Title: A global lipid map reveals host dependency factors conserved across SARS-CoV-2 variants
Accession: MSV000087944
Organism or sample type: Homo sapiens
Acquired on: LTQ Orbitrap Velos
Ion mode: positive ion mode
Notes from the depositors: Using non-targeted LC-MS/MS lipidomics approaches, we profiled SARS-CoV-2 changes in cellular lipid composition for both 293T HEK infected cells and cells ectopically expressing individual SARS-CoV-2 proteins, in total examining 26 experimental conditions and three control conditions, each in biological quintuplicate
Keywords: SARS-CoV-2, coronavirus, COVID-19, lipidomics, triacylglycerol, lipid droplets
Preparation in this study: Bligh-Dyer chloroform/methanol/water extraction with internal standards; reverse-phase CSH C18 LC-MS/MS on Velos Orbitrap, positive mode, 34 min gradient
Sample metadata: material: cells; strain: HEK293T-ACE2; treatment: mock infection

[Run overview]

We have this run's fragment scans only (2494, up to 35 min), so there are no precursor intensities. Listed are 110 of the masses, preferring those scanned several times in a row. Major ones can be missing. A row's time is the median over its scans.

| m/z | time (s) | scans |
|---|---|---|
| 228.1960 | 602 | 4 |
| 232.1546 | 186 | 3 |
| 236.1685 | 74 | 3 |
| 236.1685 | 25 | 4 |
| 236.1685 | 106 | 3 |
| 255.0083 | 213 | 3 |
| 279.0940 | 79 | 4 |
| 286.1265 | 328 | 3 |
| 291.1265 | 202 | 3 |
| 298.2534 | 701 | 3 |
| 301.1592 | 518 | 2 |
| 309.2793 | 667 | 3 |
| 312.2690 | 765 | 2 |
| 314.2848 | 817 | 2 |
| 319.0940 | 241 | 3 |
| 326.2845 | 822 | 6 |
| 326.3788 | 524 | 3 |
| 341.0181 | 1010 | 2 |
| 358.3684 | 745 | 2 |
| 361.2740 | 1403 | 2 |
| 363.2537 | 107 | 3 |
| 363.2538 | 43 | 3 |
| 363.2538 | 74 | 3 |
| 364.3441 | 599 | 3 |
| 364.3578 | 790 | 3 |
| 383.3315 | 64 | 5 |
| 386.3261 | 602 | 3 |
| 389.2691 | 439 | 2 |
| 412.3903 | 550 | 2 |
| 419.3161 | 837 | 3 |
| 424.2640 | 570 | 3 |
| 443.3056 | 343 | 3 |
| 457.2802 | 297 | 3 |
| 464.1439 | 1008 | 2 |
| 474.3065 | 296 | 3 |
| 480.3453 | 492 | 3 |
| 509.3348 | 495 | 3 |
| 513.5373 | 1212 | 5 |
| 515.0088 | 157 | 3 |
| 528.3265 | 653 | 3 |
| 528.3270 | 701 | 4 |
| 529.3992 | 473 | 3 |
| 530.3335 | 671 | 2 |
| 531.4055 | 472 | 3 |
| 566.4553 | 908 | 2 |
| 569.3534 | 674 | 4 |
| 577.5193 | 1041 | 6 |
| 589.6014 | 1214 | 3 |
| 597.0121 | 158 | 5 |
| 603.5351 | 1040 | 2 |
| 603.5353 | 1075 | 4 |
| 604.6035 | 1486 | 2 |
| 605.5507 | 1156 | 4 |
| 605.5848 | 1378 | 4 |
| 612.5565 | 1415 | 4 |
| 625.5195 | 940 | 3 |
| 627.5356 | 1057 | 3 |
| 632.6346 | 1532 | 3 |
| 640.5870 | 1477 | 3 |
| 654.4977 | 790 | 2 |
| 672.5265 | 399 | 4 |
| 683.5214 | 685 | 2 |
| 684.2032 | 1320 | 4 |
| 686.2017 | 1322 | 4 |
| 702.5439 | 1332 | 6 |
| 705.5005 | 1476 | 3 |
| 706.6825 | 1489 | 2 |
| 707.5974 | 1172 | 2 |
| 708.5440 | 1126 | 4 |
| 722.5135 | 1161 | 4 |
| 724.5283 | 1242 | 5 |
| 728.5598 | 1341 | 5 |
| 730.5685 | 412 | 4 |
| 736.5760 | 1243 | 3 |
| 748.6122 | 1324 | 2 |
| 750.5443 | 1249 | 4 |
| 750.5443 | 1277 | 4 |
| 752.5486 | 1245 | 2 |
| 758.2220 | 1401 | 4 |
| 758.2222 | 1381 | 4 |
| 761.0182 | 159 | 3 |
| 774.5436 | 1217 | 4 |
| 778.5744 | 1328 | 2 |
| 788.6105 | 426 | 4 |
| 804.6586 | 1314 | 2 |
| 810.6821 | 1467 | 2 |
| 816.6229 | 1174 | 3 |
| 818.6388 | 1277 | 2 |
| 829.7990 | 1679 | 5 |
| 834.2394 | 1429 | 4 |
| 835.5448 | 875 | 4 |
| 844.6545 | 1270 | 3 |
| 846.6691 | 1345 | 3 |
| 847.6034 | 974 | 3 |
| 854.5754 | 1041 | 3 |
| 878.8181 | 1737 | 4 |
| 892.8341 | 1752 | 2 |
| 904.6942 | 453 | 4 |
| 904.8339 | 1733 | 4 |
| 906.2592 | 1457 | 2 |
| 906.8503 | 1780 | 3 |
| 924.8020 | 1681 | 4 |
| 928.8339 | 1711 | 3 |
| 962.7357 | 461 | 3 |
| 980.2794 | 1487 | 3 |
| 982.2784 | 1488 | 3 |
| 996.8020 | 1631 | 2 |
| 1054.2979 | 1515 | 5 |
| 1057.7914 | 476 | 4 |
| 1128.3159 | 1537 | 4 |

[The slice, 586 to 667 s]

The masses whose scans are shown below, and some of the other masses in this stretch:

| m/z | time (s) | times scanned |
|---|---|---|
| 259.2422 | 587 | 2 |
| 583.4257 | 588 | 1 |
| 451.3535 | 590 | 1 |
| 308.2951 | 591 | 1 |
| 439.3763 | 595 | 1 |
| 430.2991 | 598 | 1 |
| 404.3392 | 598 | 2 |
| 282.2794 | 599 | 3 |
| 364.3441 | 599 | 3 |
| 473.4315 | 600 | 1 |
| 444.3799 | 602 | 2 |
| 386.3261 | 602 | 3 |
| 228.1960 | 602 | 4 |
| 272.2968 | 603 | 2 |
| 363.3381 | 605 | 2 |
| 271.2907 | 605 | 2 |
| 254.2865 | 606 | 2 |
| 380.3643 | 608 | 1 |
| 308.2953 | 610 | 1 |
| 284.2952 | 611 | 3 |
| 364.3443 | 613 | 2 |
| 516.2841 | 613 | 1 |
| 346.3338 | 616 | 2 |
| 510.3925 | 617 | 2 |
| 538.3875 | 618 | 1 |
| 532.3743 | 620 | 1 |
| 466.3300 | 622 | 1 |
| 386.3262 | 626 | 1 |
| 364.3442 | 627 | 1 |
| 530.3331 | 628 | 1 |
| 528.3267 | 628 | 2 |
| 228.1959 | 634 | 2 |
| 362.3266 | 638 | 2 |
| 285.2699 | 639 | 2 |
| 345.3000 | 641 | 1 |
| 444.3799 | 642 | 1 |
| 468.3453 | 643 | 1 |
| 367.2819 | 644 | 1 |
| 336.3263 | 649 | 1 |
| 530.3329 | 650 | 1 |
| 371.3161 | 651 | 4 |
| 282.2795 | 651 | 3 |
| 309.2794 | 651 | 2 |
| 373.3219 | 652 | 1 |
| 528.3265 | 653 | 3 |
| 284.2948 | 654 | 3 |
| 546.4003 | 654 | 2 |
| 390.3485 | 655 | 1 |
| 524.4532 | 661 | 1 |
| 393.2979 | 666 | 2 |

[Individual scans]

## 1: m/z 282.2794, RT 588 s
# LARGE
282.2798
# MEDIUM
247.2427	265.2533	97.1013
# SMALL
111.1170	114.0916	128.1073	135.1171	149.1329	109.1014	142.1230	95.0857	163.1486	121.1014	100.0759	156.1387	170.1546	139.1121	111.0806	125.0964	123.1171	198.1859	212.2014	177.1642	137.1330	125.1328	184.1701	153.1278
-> Tentatively the lipid FA 18:1 amide (C18H35NO, [M+H]+).
Annotated peaks:
95.0857 = C7H11+ (C11H25NO lost)
97.1013 = C7H13+ (C11H23NO lost)
100.0759 = C5H10NO+ (C13H26 lost)
109.1014 = C8H13+ (C10H23NO lost)
111.0806 = C7H11O+ (C11H25N lost)
111.1170 = C8H15+ (C10H21NO lost)
114.0916 = C6H12NO+ (C12H24 lost)
121.1014 = C9H13+
123.1171 = C9H15+ (C9H21NO lost)
125.0964 = C8H13O+ (C10H23N lost)
125.1328 = C9H17+ (C9H19NO lost)
128.1073 = C7H14NO+ (C11H22 lost)
135.1171 = C10H15+
137.1330 = C10H17+ (C8H19NO lost)
139.1121 = C9H15O+ (C9H21N lost)
142.1230 = C8H16NO+ (C10H20 lost)
149.1329 = C11H17+
153.1278 = C10H17O+ (C8H19N lost)
156.1387 = C9H18NO+ (C9H18 lost)
170.1546 = C10H20NO+ (C8H16 lost)
184.1701 = C11H22NO+ (C7H14 lost)
198.1859 = C12H24NO+ (C6H12 lost)
212.2014 = C13H26NO+ (C5H10 lost)
247.2427 = C18H31+ (H2O + NH3 lost)
265.2533 = C18H33O+ (NH3 lost)
282.2798 = precursor

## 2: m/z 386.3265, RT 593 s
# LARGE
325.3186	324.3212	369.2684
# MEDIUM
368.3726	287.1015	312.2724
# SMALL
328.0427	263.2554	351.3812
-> Tentative composition C22H44NO4+.

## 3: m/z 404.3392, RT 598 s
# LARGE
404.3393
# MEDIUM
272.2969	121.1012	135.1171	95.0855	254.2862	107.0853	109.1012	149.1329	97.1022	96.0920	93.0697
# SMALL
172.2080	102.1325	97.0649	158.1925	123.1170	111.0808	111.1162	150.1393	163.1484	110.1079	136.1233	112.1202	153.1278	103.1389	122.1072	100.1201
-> Losses from the precursor: C5H8O4 to 272.2969. Small ions: 163.1484 C12H19+, 153.1278 C10H17O+, 149.1329 C11H17+, 135.1171 C10H15+, 123.1170 C9H15+, 121.1012 C9H13+, 111.0808 C7H11O+, 109.1012 C8H13+, 107.0853 C8H11+, 97.0649 C6H9O+, 95.0855 C7H11+, 93.0697 C7H9+. No confident formula. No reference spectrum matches.

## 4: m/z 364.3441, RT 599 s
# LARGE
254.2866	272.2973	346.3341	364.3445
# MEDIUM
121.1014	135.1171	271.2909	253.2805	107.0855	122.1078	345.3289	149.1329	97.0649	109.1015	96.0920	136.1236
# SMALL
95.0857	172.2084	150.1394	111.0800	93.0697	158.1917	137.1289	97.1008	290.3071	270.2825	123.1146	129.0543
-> Losses from the precursor: H2O to 346.3341. Small ions: 149.1329 C11H17+, 135.1171 C10H15+, 121.1014 C9H13+, 109.1015 C8H13+, 107.0855 C8H11+, 97.0649 C6H9O+, 95.0857 C7H11+, 93.0697 C7H9+. No confident formula. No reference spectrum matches.

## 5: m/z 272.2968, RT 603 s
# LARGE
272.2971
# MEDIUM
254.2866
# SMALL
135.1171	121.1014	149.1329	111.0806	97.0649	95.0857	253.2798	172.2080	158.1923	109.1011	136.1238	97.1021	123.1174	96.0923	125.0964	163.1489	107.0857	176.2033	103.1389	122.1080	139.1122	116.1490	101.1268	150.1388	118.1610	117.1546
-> Losses from the precursor: H2O to 254.2866. No confident formula. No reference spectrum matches.

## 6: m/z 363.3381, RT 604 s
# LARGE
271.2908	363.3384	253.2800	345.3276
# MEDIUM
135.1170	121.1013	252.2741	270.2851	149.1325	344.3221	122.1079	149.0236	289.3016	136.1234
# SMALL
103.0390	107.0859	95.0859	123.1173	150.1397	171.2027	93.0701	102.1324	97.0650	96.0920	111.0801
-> Losses from the precursor: H2O to 345.3276. Small ions: 149.1325 C11H17+, 135.1170 C10H15+, 123.1173 C9H15+, 121.1013 C9H13+, 107.0859 C8H11+, 103.0390 C4H7O3+, 95.0859 C7H11+, 93.0701 C7H9+. No confident formula. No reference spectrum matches.

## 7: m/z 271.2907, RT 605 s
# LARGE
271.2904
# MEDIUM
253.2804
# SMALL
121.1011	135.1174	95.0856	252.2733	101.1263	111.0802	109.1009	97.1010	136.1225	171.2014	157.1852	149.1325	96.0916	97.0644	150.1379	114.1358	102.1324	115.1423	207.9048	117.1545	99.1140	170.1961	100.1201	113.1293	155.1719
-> Losses from the precursor: H2O to 253.2804. No confident formula. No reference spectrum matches.

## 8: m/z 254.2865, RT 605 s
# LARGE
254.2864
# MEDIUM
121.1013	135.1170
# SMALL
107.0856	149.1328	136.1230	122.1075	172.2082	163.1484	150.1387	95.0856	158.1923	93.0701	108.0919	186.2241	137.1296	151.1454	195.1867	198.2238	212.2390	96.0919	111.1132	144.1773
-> No confident formula. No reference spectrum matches.

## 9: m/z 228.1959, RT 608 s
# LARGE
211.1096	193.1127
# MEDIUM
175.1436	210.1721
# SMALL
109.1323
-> The ion is C13H26NO2+. A better scan would help confirm this. Much of the strong signal is not assigned to this ion.

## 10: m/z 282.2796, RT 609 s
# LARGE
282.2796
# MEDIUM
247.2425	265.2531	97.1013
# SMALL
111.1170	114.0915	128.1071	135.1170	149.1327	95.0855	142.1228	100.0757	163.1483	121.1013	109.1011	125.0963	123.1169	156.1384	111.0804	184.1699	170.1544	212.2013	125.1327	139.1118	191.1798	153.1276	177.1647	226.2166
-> Tentatively the lipid FA 18:1 amide (C18H35NO, [M+H]+).
Annotated peaks:
95.0855 = C7H11+ (C11H25NO lost)
97.1013 = C7H13+ (C11H23NO lost)
100.0757 = C5H10NO+ (C13H26 lost)
109.1011 = C8H13+ (C10H23NO lost)
111.0804 = C7H11O+ (C11H25N lost)
111.1170 = C8H15+ (C10H21NO lost)
114.0915 = C6H12NO+ (C12H24 lost)
121.1013 = C9H13+
123.1169 = C9H15+ (C9H21NO lost)
125.0963 = C8H13O+ (C10H23N lost)
125.1327 = C9H17+ (C9H19NO lost)
128.1071 = C7H14NO+ (C11H22 lost)
135.1170 = C10H15+
139.1118 = C9H15O+ (C9H21N lost)
142.1228 = C8H16NO+ (C10H20 lost)
149.1327 = C11H17+
153.1276 = C10H17O+ (C8H19N lost)
156.1384 = C9H18NO+ (C9H18 lost)
170.1544 = C10H20NO+ (C8H16 lost)
184.1699 = C11H22NO+ (C7H14 lost)
212.2013 = C13H26NO+ (C5H10 lost)
226.2166 = C14H28NO+ (C4H8 lost)
247.2425 = C18H31+ (H2O + NH3 lost)
265.2531 = C18H33O+ (NH3 lost)
282.2796 = precursor

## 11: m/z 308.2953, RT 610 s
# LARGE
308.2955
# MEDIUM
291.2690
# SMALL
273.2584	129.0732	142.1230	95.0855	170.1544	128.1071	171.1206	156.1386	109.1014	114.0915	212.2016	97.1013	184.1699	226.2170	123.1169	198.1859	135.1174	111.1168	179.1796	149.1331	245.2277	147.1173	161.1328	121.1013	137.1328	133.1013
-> Tentatively the lipid FA 20:2 amide (C20H37NO, [M+H]+).
Annotated peaks:
95.0855 = C7H11+
97.1013 = C7H13+
109.1014 = C8H13+ (C12H25NO lost)
111.1168 = C8H15+ (C12H23NO lost)
114.0915 = C6H12NO+ (C14H26 lost)
121.1013 = C9H13+ (C11H25NO lost)
123.1169 = C9H15+ (C11H23NO lost)
128.1071 = C7H14NO+ (C13H24 lost)
133.1013 = C10H13+
135.1174 = C10H15+ (C10H23NO lost)
137.1328 = C10H17+ (C10H21NO lost)
142.1230 = C8H16NO+ (C12H22 lost)
147.1173 = C11H15+
149.1331 = C11H17+ (C9H21NO lost)
156.1386 = C9H18NO+ (C11H20 lost)
161.1328 = C12H17+
170.1544 = C10H20NO+ (C10H18 lost)
179.1796 = C13H23+ (C7H15NO lost)
184.1699 = C11H22NO+ (C9H16 lost)
198.1859 = C12H24NO+ (C8H14 lost)
212.2016 = C13H26NO+ (C7H12 lost)
226.2170 = C14H28NO+ (C6H10 lost)
245.2277 = C18H29+
273.2584 = C20H33+ (H2O + NH3 lost)
291.2690 = C20H35O+ (NH3 lost)
308.2955 = precursor

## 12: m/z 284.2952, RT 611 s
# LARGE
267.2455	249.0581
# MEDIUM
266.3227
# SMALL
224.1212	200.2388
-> Tentative composition C18H38NO+. Much of the strong signal is not assigned to this ion.

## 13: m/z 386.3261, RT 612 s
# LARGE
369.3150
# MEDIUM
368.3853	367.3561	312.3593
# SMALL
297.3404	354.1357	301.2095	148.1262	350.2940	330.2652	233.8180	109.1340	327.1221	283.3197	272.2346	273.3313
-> Tentative composition C22H44NO4+. A better scan would help confirm this. Much of the strong signal is not assigned to this ion.

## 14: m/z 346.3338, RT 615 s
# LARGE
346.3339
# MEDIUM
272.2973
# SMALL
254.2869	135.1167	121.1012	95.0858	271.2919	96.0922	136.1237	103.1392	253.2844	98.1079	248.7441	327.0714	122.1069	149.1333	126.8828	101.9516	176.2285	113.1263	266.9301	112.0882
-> Small ions: 135.1167 C10H15+, 121.1012 C9H13+, 95.0858 C7H11+. No confident formula. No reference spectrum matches.

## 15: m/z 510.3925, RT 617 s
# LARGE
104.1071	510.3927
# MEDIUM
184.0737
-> Likely the lipid LPC O-18:0 (C26H56NO6P, [M+H]+).
Annotated peaks:
104.1071 = C5H14NO+
184.0737 = C5H15NO4P+
510.3927 = precursor

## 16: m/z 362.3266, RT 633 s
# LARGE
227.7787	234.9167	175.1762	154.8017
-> Tentative composition C20H44NO4+. A better scan would help confirm this.

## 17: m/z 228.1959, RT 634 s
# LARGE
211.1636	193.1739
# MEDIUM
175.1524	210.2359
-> Tentative composition C13H26NO2+. Much of the strong signal is not assigned to this ion.

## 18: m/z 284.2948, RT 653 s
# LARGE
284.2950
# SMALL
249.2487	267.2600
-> The ion is C18H38NO+. A better scan would help confirm this.

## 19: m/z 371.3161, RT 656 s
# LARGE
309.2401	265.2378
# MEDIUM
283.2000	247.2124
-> Tentative composition C22H43O4+. A better scan would help confirm this.

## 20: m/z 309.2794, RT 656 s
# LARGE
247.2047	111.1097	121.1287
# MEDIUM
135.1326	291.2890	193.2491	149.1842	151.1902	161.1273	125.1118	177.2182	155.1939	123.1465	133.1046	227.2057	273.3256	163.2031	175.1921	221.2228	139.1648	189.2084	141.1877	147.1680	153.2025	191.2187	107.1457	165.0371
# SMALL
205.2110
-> Tentative composition C20H37O2+. A better scan would help confirm this. Much of the strong signal is not assigned to this ion.

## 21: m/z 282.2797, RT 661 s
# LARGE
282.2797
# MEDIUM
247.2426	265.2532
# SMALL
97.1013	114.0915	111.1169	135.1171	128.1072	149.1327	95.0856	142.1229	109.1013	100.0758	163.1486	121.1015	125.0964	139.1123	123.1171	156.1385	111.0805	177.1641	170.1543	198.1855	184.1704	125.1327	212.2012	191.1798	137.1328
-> Tentatively the lipid FA 18:1 amide (C18H35NO, [M+H]+).
Annotated peaks:
95.0856 = C7H11+ (C11H25NO lost)
97.1013 = C7H13+ (C11H23NO lost)
100.0758 = C5H10NO+ (C13H26 lost)
109.1013 = C8H13+ (C10H23NO lost)
111.0805 = C7H11O+ (C11H25N lost)
111.1169 = C8H15+ (C10H21NO lost)
114.0915 = C6H12NO+ (C12H24 lost)
121.1015 = C9H13+
123.1171 = C9H15+ (C9H21NO lost)
125.0964 = C8H13O+ (C10H23N lost)
125.1327 = C9H17+ (C9H19NO lost)
128.1072 = C7H14NO+ (C11H22 lost)
135.1171 = C10H15+
137.1328 = C10H17+ (C8H19NO lost)
139.1123 = C9H15O+ (C9H21N lost)
142.1229 = C8H16NO+ (C10H20 lost)
149.1327 = C11H17+
156.1385 = C9H18NO+ (C9H18 lost)
170.1543 = C10H20NO+ (C8H16 lost)
184.1704 = C11H22NO+ (C7H14 lost)
198.1855 = C12H24NO+ (C6H12 lost)
212.2012 = C13H26NO+ (C5H10 lost)
247.2426 = C18H31+ (H2O + NH3 lost)
265.2532 = C18H33O+ (NH3 lost)
282.2797 = precursor

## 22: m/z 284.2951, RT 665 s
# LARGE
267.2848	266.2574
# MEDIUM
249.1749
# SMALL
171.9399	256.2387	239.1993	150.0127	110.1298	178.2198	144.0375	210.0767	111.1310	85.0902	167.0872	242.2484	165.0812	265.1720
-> Tentative composition C18H38NO+. Much of the strong signal is not assigned to this ion.

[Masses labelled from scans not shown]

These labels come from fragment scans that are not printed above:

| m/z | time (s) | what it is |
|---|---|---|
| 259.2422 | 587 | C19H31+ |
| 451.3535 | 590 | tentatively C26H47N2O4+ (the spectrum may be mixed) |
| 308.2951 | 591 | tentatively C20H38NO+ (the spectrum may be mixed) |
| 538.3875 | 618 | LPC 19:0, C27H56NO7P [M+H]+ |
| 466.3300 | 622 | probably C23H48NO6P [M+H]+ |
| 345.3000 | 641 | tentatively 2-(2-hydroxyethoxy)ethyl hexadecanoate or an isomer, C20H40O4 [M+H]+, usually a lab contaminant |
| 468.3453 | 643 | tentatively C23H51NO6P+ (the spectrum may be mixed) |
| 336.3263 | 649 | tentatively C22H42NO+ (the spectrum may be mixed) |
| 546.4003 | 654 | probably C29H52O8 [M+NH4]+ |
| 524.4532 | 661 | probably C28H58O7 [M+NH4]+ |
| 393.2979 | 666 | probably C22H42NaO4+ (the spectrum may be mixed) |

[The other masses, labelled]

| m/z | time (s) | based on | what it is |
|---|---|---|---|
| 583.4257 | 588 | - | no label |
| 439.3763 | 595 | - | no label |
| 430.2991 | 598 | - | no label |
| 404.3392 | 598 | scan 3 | no label |
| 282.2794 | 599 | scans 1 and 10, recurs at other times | tentatively FA 18:1 amide, C18H35NO [M+H]+, usually a lab contaminant (perhaps background, or a peak's tail) |
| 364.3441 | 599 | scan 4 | no label |
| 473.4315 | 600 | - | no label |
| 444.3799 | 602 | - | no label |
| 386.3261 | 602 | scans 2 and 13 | tentatively C22H44NO4+ |
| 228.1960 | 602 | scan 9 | probably C13H26NO2+ (the spectrum may be mixed) |
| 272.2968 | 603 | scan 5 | no label |
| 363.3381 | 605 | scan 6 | no label |
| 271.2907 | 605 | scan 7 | no label |
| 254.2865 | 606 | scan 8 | no label |
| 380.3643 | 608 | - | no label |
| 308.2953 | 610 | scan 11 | tentatively FA 20:2 amide, C20H37NO [M+H]+ |
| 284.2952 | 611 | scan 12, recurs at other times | tentatively C18H38NO+ (the spectrum may be mixed) (perhaps background, or a peak's tail) |
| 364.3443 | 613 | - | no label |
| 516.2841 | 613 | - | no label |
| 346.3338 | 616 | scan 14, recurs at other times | no label (perhaps background, or a peak's tail) |
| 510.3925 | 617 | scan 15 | likely LPC O-18:0, C26H56NO6P [M+H]+ |
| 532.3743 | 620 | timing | probably [M+Na]+ of the molecule that gives 510.3925 (likely LPC O-18:0) |
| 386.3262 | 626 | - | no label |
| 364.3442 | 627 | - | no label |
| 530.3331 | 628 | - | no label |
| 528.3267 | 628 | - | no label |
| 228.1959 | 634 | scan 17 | tentatively C13H26NO2+ (the spectrum may be mixed) |
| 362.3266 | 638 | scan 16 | tentatively C20H44NO4+ |
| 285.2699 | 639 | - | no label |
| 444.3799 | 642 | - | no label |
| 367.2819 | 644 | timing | probably [M+Na]+ of the molecule that gives 345.3000 (tentatively 2-(2-hydroxyethoxy)ethyl hexadecanoate or an isomer), usually a lab contaminant |
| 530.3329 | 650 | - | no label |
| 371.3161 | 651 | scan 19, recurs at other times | tentatively C22H43O4+ (perhaps background, or a peak's tail) |
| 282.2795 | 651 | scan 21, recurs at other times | tentatively FA 18:1 amide, C18H35NO [M+H]+, usually a lab contaminant (perhaps background, or a peak's tail) |
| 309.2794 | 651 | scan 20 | tentatively C20H37O2+ (the spectrum may be mixed) |
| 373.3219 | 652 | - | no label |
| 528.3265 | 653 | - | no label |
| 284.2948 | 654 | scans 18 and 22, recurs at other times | probably C18H38NO+ (perhaps background, or a peak's tail) |
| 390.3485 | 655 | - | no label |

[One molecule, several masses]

- At 617 s, 2 masses probably come from one molecule, likely LPC O-18:0 (C26H56NO6P): 510.3925 [M+H]+ and 532.3743 [M+Na]+.
- At 641 s, 2 masses probably come from one molecule, tentatively 2-(2-hydroxyethoxy)ethyl hexadecanoate or an isomer (C20H40O4), usually a lab contaminant: 345.3000 [M+H]+ and 367.2819 [M+Na]+.